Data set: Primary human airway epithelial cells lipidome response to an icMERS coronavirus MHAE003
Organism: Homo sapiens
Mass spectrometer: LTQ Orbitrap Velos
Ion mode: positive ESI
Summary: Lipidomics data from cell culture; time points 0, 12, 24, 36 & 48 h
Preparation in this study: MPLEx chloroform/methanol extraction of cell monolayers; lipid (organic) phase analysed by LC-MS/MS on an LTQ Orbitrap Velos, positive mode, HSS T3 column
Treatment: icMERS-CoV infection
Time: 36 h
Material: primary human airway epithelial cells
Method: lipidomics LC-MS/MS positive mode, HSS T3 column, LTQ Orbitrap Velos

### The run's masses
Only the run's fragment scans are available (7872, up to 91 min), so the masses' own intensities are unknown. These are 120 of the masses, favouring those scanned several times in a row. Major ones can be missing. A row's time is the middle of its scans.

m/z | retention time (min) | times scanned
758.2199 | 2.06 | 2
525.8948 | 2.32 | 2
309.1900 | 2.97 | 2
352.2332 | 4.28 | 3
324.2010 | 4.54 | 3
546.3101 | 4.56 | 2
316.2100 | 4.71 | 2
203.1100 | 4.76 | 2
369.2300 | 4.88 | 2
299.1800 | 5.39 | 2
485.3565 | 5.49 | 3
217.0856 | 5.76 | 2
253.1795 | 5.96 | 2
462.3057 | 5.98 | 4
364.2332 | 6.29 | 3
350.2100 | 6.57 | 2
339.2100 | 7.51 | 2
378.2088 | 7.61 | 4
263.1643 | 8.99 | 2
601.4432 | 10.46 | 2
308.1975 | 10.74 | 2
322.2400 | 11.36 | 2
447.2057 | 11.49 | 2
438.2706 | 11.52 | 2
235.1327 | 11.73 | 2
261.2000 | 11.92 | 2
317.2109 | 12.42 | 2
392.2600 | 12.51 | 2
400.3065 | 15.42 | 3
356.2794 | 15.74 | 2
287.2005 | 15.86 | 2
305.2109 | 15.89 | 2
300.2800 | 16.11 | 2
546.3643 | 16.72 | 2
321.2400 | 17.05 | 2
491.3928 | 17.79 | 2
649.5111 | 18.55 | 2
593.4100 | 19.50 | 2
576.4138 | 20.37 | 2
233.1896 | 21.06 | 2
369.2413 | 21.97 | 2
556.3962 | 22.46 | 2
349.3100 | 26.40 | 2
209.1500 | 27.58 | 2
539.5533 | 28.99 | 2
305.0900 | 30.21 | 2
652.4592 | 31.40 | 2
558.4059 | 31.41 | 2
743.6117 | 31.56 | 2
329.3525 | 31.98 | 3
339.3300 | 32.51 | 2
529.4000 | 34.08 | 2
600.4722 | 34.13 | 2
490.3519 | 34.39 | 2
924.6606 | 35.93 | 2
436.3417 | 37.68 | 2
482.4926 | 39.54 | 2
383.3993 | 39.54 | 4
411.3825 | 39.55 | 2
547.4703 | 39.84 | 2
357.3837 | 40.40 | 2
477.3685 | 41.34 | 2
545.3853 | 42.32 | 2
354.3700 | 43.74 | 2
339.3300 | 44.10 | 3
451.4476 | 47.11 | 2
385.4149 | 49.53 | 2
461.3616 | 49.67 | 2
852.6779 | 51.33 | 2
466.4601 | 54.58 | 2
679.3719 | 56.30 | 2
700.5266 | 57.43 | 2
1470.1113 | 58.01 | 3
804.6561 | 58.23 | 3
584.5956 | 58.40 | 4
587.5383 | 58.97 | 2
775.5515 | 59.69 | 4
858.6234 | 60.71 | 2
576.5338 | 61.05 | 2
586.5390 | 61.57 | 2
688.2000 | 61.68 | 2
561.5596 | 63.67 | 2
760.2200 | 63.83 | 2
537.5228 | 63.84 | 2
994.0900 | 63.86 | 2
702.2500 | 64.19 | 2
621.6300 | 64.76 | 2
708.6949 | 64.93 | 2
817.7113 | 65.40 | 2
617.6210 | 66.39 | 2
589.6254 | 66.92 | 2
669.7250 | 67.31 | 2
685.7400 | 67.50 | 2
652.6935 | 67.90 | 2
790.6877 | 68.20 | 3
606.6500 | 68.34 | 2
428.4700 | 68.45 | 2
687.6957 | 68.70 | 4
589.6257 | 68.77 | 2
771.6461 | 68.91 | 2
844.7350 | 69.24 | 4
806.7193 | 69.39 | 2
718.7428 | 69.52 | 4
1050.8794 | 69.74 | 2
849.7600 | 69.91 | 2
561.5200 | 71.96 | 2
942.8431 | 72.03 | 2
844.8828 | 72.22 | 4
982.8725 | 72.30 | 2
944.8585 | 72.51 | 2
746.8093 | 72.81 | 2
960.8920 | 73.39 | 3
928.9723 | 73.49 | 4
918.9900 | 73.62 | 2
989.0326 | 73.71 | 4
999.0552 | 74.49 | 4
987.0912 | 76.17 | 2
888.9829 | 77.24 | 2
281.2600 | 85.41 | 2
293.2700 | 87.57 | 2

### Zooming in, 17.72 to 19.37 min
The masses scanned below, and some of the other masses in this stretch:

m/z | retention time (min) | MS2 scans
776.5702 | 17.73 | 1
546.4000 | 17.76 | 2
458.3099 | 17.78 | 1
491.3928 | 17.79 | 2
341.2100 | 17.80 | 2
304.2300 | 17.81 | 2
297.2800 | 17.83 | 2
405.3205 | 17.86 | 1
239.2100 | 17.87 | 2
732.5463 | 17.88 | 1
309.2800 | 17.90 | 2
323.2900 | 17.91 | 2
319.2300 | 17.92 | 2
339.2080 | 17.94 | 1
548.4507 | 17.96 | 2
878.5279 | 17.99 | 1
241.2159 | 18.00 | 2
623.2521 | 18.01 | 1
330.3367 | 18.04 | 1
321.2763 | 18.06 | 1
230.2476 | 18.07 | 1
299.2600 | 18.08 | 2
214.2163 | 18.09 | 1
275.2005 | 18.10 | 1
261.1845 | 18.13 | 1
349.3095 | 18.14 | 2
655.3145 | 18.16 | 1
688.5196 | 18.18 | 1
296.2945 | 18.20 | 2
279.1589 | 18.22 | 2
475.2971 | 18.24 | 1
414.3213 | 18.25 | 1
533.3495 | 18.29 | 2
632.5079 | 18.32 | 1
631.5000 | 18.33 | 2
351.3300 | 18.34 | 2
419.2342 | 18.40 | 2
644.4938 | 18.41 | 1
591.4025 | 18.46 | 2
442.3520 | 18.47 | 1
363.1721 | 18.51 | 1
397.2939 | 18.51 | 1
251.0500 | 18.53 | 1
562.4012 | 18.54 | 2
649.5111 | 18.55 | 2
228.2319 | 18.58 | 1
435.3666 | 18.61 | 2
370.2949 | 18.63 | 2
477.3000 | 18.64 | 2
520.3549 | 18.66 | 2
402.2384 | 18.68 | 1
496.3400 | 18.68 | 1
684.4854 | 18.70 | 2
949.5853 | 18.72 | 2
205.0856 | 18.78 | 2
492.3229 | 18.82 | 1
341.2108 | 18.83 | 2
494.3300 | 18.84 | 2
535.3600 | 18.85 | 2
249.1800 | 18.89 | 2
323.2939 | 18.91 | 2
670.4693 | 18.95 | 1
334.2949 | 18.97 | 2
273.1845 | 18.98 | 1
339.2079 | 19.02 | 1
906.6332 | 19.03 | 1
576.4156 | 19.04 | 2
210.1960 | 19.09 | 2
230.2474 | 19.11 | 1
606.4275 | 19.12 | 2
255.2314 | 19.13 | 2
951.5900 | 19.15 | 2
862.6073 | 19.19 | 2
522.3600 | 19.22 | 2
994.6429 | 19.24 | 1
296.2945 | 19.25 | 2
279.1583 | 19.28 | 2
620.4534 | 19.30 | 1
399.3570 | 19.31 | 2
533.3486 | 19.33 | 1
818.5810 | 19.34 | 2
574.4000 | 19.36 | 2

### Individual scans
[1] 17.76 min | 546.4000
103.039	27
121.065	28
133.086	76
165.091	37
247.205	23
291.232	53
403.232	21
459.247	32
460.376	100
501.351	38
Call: Likely formula C29H52O8 ([M+NH4]+, ion C29H56NO8+).
Chance of each structure for C29H52O8 [M+NH4]+:
  CCCCCCCCCc1ccc(OCCOCCOCCOCCOCCOCCOCCO)cc1, p=0.19
  CCCCCCC(C)(C)c1ccc(OCCOCCOCCOCCOCCOCCOCCO)cc1, p=0.07
  other, p=0.74
Peak assignments:
  103.039: C4H7O3+
  121.065: C8H9O+
  165.091: C10H13O2+
  247.205: C17H27O+
  291.232: C19H31O2+
  403.232: C20H35O8+

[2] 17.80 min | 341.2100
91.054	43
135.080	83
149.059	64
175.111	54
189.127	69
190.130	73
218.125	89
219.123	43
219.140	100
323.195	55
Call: Low-mass fragments fit 91.054 C7H7+. Often a marker: 91.054 (benzyl or tropylium); isomers are possible.

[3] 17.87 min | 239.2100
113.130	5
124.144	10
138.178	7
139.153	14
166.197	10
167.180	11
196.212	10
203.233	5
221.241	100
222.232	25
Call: Composition C14H27N2O+; not identified further. This scan alone may not settle the call. Some main peaks are unassigned, so the spectrum may be mixed.

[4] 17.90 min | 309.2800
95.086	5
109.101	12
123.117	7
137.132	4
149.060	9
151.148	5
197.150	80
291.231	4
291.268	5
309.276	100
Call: Low-mass fragments fit 151.148 C11H19+, 123.117 C9H15+, 109.101 C8H13+, 95.086 C7H11+.

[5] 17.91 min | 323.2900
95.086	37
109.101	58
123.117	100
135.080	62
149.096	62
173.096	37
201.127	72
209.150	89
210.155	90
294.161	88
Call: Low-mass fragments fit 123.117 C9H15+, 109.101 C8H13+, 95.086 C7H11+.

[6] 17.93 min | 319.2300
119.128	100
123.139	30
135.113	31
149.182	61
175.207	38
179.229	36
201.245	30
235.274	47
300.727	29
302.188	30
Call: Low-mass fragments fit 135.113 C5H15N2O2+, 119.128 C4H15N4+.

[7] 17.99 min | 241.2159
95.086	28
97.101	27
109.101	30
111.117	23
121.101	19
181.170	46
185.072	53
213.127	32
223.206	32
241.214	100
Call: Likely formula C15H28O2 ([M+H]+, ion C15H29O2+).
Peak assignments:
  95.086: C7H11+
  97.101: C7H13+
  109.101: C8H13+
  111.117: C8H15+
  121.101: C9H13+
  223.206: C15H27O+
  241.214: C15H29O2+ (precursor)

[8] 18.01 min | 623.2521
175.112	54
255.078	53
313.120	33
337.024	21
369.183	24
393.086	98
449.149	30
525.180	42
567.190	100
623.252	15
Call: Neutral losses: C4H8 to 567.190.

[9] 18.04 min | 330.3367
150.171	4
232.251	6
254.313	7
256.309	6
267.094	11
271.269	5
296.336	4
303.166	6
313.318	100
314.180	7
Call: Tentative composition C20H44NO2+. This scan alone may not settle the call. Some main peaks are unassigned, so the spectrum may be mixed.

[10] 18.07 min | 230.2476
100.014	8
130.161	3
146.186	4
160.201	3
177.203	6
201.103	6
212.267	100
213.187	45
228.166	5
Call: Tentative composition C14H32NO+. Some main peaks are unassigned, so the spectrum may be mixed.

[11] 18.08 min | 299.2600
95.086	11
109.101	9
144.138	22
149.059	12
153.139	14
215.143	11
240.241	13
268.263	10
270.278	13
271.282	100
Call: Low-mass fragments fit 95.086 C7H11+.

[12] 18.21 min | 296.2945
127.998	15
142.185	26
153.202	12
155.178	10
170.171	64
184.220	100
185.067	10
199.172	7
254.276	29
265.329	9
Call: Tentative composition C19H38NO+.

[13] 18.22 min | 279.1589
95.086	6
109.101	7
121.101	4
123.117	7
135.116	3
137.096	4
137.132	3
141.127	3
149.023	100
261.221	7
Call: Likely formula C16H22O4 ([M+H]+, ion C16H23O4+). Likely class: Benzene and substituted derivatives.
Peak assignments:
  95.086: C7H11+
  109.101: C8H13+
  121.101: C9H13+
  123.117: C9H15+
  149.023: C8H5O3+

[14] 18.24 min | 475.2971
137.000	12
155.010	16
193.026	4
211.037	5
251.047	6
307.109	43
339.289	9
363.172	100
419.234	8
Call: Likely formula C28H43O4P ([M+H]+, ion C28H44O4P+). Likely class: Organic phosphoric acids and derivatives.
Chance of each structure for C28H43O4P [M+H]+:
  bis(2,4-ditert-butylphenyl) hydrogen phosphate, CC(C)(C)c1ccc(OP(=O)(O)Oc2ccc(C(C)(C)C)cc2C(C)(C)C)c(C(C)(C)C)c1, p=0.34
  other, p=0.66
Peak assignments:
  137.000: C3H6O4P+
  251.047: C12H12O4P+
  307.109: C16H20O4P+
  363.172: C20H28O4P+
  419.234: C24H36O4P+

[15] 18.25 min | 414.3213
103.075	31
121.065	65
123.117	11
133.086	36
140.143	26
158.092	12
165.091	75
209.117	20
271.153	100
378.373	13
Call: Composition C23H44NO5+; not identified further.
Peak assignments:
  103.075: C5H11O2+
  121.065: C8H9O+
  123.117: C9H15+
  165.091: C10H13O2+
  209.117: C12H17O3+
  271.153: C14H23O5+

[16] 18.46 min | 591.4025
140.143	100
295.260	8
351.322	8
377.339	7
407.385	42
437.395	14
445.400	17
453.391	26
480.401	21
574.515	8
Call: Low-mass fragments fit 140.143 C9H18N+.

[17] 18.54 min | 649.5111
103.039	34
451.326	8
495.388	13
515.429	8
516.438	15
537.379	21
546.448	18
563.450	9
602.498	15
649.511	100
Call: Low-mass fragments fit 103.039 C4H7O3+.

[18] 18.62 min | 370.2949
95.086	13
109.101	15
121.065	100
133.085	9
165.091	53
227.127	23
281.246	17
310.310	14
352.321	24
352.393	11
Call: Formula candidates: C21H40NO4+ 0.74. Under C21H40NO4+: assigned ions: 281.246 C18H33O2+, 227.127 C12H19O4+, 165.091 C10H13O2+, 121.065 C8H9O+, 109.101 C8H13+, 95.086 C7H11+. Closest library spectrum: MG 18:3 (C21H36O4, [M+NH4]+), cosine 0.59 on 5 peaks; too weak to name it.

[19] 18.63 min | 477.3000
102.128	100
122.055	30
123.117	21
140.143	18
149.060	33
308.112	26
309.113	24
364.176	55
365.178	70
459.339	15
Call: Low-mass fragments fit 140.143 C9H18N+, 123.117 C9H15+, 102.128 C6H16N+.

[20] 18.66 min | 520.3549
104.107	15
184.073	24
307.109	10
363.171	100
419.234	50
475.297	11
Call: Tentative composition C30H51NO4P+.
Peak assignments:
  184.073: C5H15NO4P+
  307.109: C16H20O4P+
  363.171: C20H28O4P+
  419.234: C24H36O4P+
  475.297: C28H44O4P+

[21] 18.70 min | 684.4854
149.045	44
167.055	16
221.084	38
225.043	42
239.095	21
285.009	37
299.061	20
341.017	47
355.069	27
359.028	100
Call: Likely siloxane background ion.

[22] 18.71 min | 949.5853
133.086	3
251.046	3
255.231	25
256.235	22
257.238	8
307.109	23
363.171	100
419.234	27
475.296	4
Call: Tentative composition C56H87O8P2+.
Peak assignments:
  255.231: C16H31O2+

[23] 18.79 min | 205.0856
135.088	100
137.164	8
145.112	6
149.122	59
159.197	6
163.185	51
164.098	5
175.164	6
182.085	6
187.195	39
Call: Tentative composition C12H13O3+. This scan alone may not settle the call. Some main peaks are unassigned, so the spectrum may be mixed.

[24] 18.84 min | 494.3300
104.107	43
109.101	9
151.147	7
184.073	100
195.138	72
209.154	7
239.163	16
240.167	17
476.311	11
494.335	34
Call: Low-mass fragments fit 151.147 C11H19+, 109.101 C8H13+, 104.107 C5H14NO+. Often a marker: 104.107 (choline); isomers are possible.

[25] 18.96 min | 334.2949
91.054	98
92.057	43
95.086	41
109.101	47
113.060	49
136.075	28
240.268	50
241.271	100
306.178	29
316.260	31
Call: Tentative composition C18H40NO4+. The call may need more than this one scan.
Peak assignments:
  91.054: C7H7+
  95.086: C7H11+
  109.101: C8H13+
  113.060: C6H9O2+
  240.268: C16H34N+

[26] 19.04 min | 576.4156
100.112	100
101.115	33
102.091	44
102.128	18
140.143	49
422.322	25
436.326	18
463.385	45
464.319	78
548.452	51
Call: Low-mass fragments fit 140.143 C9H18N+, 102.128 C6H16N+, 100.112 C6H14N+.

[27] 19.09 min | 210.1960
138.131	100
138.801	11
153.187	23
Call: Composition C12H24N3+; not identified further. This scan alone may not settle the call. Some main peaks are unassigned, so the spectrum may be mixed.

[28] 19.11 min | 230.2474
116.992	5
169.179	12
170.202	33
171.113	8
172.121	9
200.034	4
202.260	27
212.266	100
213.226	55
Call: Composition C14H32NO+; not identified further. Some main peaks are unassigned, so the spectrum may be mixed.

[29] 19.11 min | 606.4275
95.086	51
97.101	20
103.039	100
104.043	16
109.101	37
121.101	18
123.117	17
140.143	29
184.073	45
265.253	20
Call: Low-mass fragments fit 140.143 C9H18N+, 123.117 C9H15+, 121.101 C9H13+, 109.101 C8H13+, 103.039 C4H7O3+, 97.101 C7H13+, 95.086 C7H11+.

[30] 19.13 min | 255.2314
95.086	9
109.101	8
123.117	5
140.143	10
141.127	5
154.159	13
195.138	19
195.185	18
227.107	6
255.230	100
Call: Likely formula C16H30O2 ([M+H]+, ion C16H31O2+).

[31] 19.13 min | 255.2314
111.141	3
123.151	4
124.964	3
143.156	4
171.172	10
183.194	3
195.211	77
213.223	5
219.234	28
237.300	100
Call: Tentative composition C16H31O2+. This scan alone may not settle the call.

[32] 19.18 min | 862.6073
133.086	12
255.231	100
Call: Likely CCCCCCCCCCCCCC(=O)OCCOCCOCCOCCOCCOCCOCCOCCOCCOCCOCCOCCOCCOCCO or a close isomer (C42H84O16, [M+NH4]+).
Peak assignments:
  133.086: C6H13O3+
  255.231: C16H31O2+

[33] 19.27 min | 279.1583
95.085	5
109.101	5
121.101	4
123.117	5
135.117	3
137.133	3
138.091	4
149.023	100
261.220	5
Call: Likely formula C16H22O4 ([M+H]+, ion C16H23O4+).
Peak assignments:
  95.085: C7H11+
  109.101: C8H13+
  123.117: C9H15+
  149.023: C8H5O3+

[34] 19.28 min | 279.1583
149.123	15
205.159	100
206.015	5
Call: Composition C16H23O4+; not identified further.
Peak assignments:
  205.159: C14H21O+

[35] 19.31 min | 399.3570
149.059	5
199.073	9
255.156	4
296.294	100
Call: Likely pendecamaine, CCCCCCCCCCCCCCCC(=O)NCCC[N+](C)(C)CC(=O)[O-] or a close isomer (C23H46N2O3, [M+H]+). Likely class: Carboxylic acids and derivatives.
Peak assignments:
  149.059: C9H9O2+
  296.294: C19H38NO+

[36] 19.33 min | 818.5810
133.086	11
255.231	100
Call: Likely CCCCCCCCCCCCCC(=O)OCCOCCOCCOCCOCCOCCOCCOCCOCCOCCOCCOCCOCCO or a close isomer (C40H80O15, [M+NH4]+). Likely class: Fatty Acyls.
Peak assignments:
  133.086: C6H13O3+
  255.231: C16H31O2+

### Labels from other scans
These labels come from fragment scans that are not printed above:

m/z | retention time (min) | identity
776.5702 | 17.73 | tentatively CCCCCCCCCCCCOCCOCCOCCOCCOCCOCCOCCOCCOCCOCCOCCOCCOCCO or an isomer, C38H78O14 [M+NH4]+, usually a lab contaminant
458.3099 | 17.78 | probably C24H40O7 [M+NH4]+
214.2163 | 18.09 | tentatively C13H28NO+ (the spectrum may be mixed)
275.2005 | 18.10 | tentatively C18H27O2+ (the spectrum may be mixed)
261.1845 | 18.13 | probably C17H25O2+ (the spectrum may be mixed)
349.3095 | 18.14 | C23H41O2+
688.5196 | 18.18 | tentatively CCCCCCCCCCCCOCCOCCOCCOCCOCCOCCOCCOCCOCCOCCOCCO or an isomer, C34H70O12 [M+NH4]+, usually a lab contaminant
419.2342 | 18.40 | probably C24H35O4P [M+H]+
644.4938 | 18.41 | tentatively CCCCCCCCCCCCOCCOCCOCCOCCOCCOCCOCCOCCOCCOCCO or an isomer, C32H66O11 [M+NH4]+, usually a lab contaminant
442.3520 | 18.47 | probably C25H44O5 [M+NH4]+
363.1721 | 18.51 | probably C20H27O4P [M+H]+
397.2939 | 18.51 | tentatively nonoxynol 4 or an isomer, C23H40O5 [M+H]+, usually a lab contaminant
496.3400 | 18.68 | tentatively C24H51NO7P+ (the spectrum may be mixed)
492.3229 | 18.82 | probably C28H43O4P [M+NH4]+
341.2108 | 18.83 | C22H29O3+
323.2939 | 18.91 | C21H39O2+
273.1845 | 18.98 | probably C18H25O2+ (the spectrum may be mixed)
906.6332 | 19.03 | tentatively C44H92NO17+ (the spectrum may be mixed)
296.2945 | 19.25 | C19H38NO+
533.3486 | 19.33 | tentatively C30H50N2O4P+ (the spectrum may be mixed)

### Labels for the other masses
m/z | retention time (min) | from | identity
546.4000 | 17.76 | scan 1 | probably C29H52O8 [M+NH4]+
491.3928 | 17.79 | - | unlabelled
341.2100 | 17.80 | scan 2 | unlabelled
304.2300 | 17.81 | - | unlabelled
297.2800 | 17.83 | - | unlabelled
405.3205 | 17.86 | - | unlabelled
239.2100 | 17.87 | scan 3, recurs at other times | probably C14H27N2O+ (the spectrum may be mixed) (perhaps background, or a peak's tail)
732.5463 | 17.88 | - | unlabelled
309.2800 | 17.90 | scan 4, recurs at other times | unlabelled (perhaps background, or a peak's tail)
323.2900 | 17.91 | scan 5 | unlabelled
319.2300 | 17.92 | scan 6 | unlabelled
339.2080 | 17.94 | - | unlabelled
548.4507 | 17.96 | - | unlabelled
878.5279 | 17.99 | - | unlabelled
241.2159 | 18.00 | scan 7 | probably C15H28O2 [M+H]+
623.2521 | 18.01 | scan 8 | unlabelled
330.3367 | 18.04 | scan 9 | tentatively C20H44NO2+ (the spectrum may be mixed)
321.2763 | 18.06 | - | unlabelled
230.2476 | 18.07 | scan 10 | tentatively C14H32NO+ (the spectrum may be mixed)
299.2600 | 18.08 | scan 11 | unlabelled
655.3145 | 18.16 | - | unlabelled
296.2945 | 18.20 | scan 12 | tentatively C19H38NO+
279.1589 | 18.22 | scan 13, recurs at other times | probably C16H22O4 [M+H]+ (perhaps background, or a peak's tail)
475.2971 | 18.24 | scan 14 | probably C28H43O4P [M+H]+
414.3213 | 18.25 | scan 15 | C23H44NO5+
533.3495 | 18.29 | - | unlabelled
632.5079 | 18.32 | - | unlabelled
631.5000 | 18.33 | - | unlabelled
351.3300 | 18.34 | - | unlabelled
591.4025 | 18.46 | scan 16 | unlabelled
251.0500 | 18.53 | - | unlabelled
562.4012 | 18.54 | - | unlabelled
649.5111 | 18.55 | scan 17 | unlabelled
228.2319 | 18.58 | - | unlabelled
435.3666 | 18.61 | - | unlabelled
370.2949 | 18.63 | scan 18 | unlabelled
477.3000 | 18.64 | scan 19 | unlabelled
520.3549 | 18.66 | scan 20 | tentatively C30H51NO4P+
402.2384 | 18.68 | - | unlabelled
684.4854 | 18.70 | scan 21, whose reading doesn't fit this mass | unlabelled
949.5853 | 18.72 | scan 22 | tentatively C56H87O8P2+
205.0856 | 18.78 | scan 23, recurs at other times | tentatively C12H13O3+ (the spectrum may be mixed) (perhaps background, or a peak's tail)
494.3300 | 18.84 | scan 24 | unlabelled
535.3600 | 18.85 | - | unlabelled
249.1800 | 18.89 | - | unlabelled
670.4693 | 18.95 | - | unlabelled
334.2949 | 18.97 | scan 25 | tentatively C18H40NO4+
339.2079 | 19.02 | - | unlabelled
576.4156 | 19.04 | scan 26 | unlabelled
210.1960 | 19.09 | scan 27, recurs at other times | probably C12H24N3+ (the spectrum may be mixed) (perhaps background, or a peak's tail)
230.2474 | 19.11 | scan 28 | probably C14H32NO+ (the spectrum may be mixed)
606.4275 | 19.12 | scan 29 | unlabelled
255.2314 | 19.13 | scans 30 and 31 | probably C16H30O2 [M+H]+
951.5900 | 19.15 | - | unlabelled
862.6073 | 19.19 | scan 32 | likely CCCCCCCCCCCCCC(=O)OCCOCCOCCOCCOCCOCCOCCOCCOCCOCCOCCOCCOCCOCCO or an isomer, C42H84O16 [M+NH4]+, usually a lab contaminant
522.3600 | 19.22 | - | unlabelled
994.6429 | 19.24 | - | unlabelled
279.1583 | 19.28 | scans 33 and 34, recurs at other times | probably C16H22O4 [M+H]+ (perhaps background, or a peak's tail)
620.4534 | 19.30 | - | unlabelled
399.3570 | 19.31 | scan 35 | likely pendecamaine or an isomer, C23H46N2O3 [M+H]+, usually a lab contaminant
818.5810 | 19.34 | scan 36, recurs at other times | likely CCCCCCCCCCCCCC(=O)OCCOCCOCCOCCOCCOCCOCCOCCOCCOCCOCCOCCOCCO or an isomer, C40H80O15 [M+NH4]+, usually a lab contaminant (perhaps background, or a peak's tail)
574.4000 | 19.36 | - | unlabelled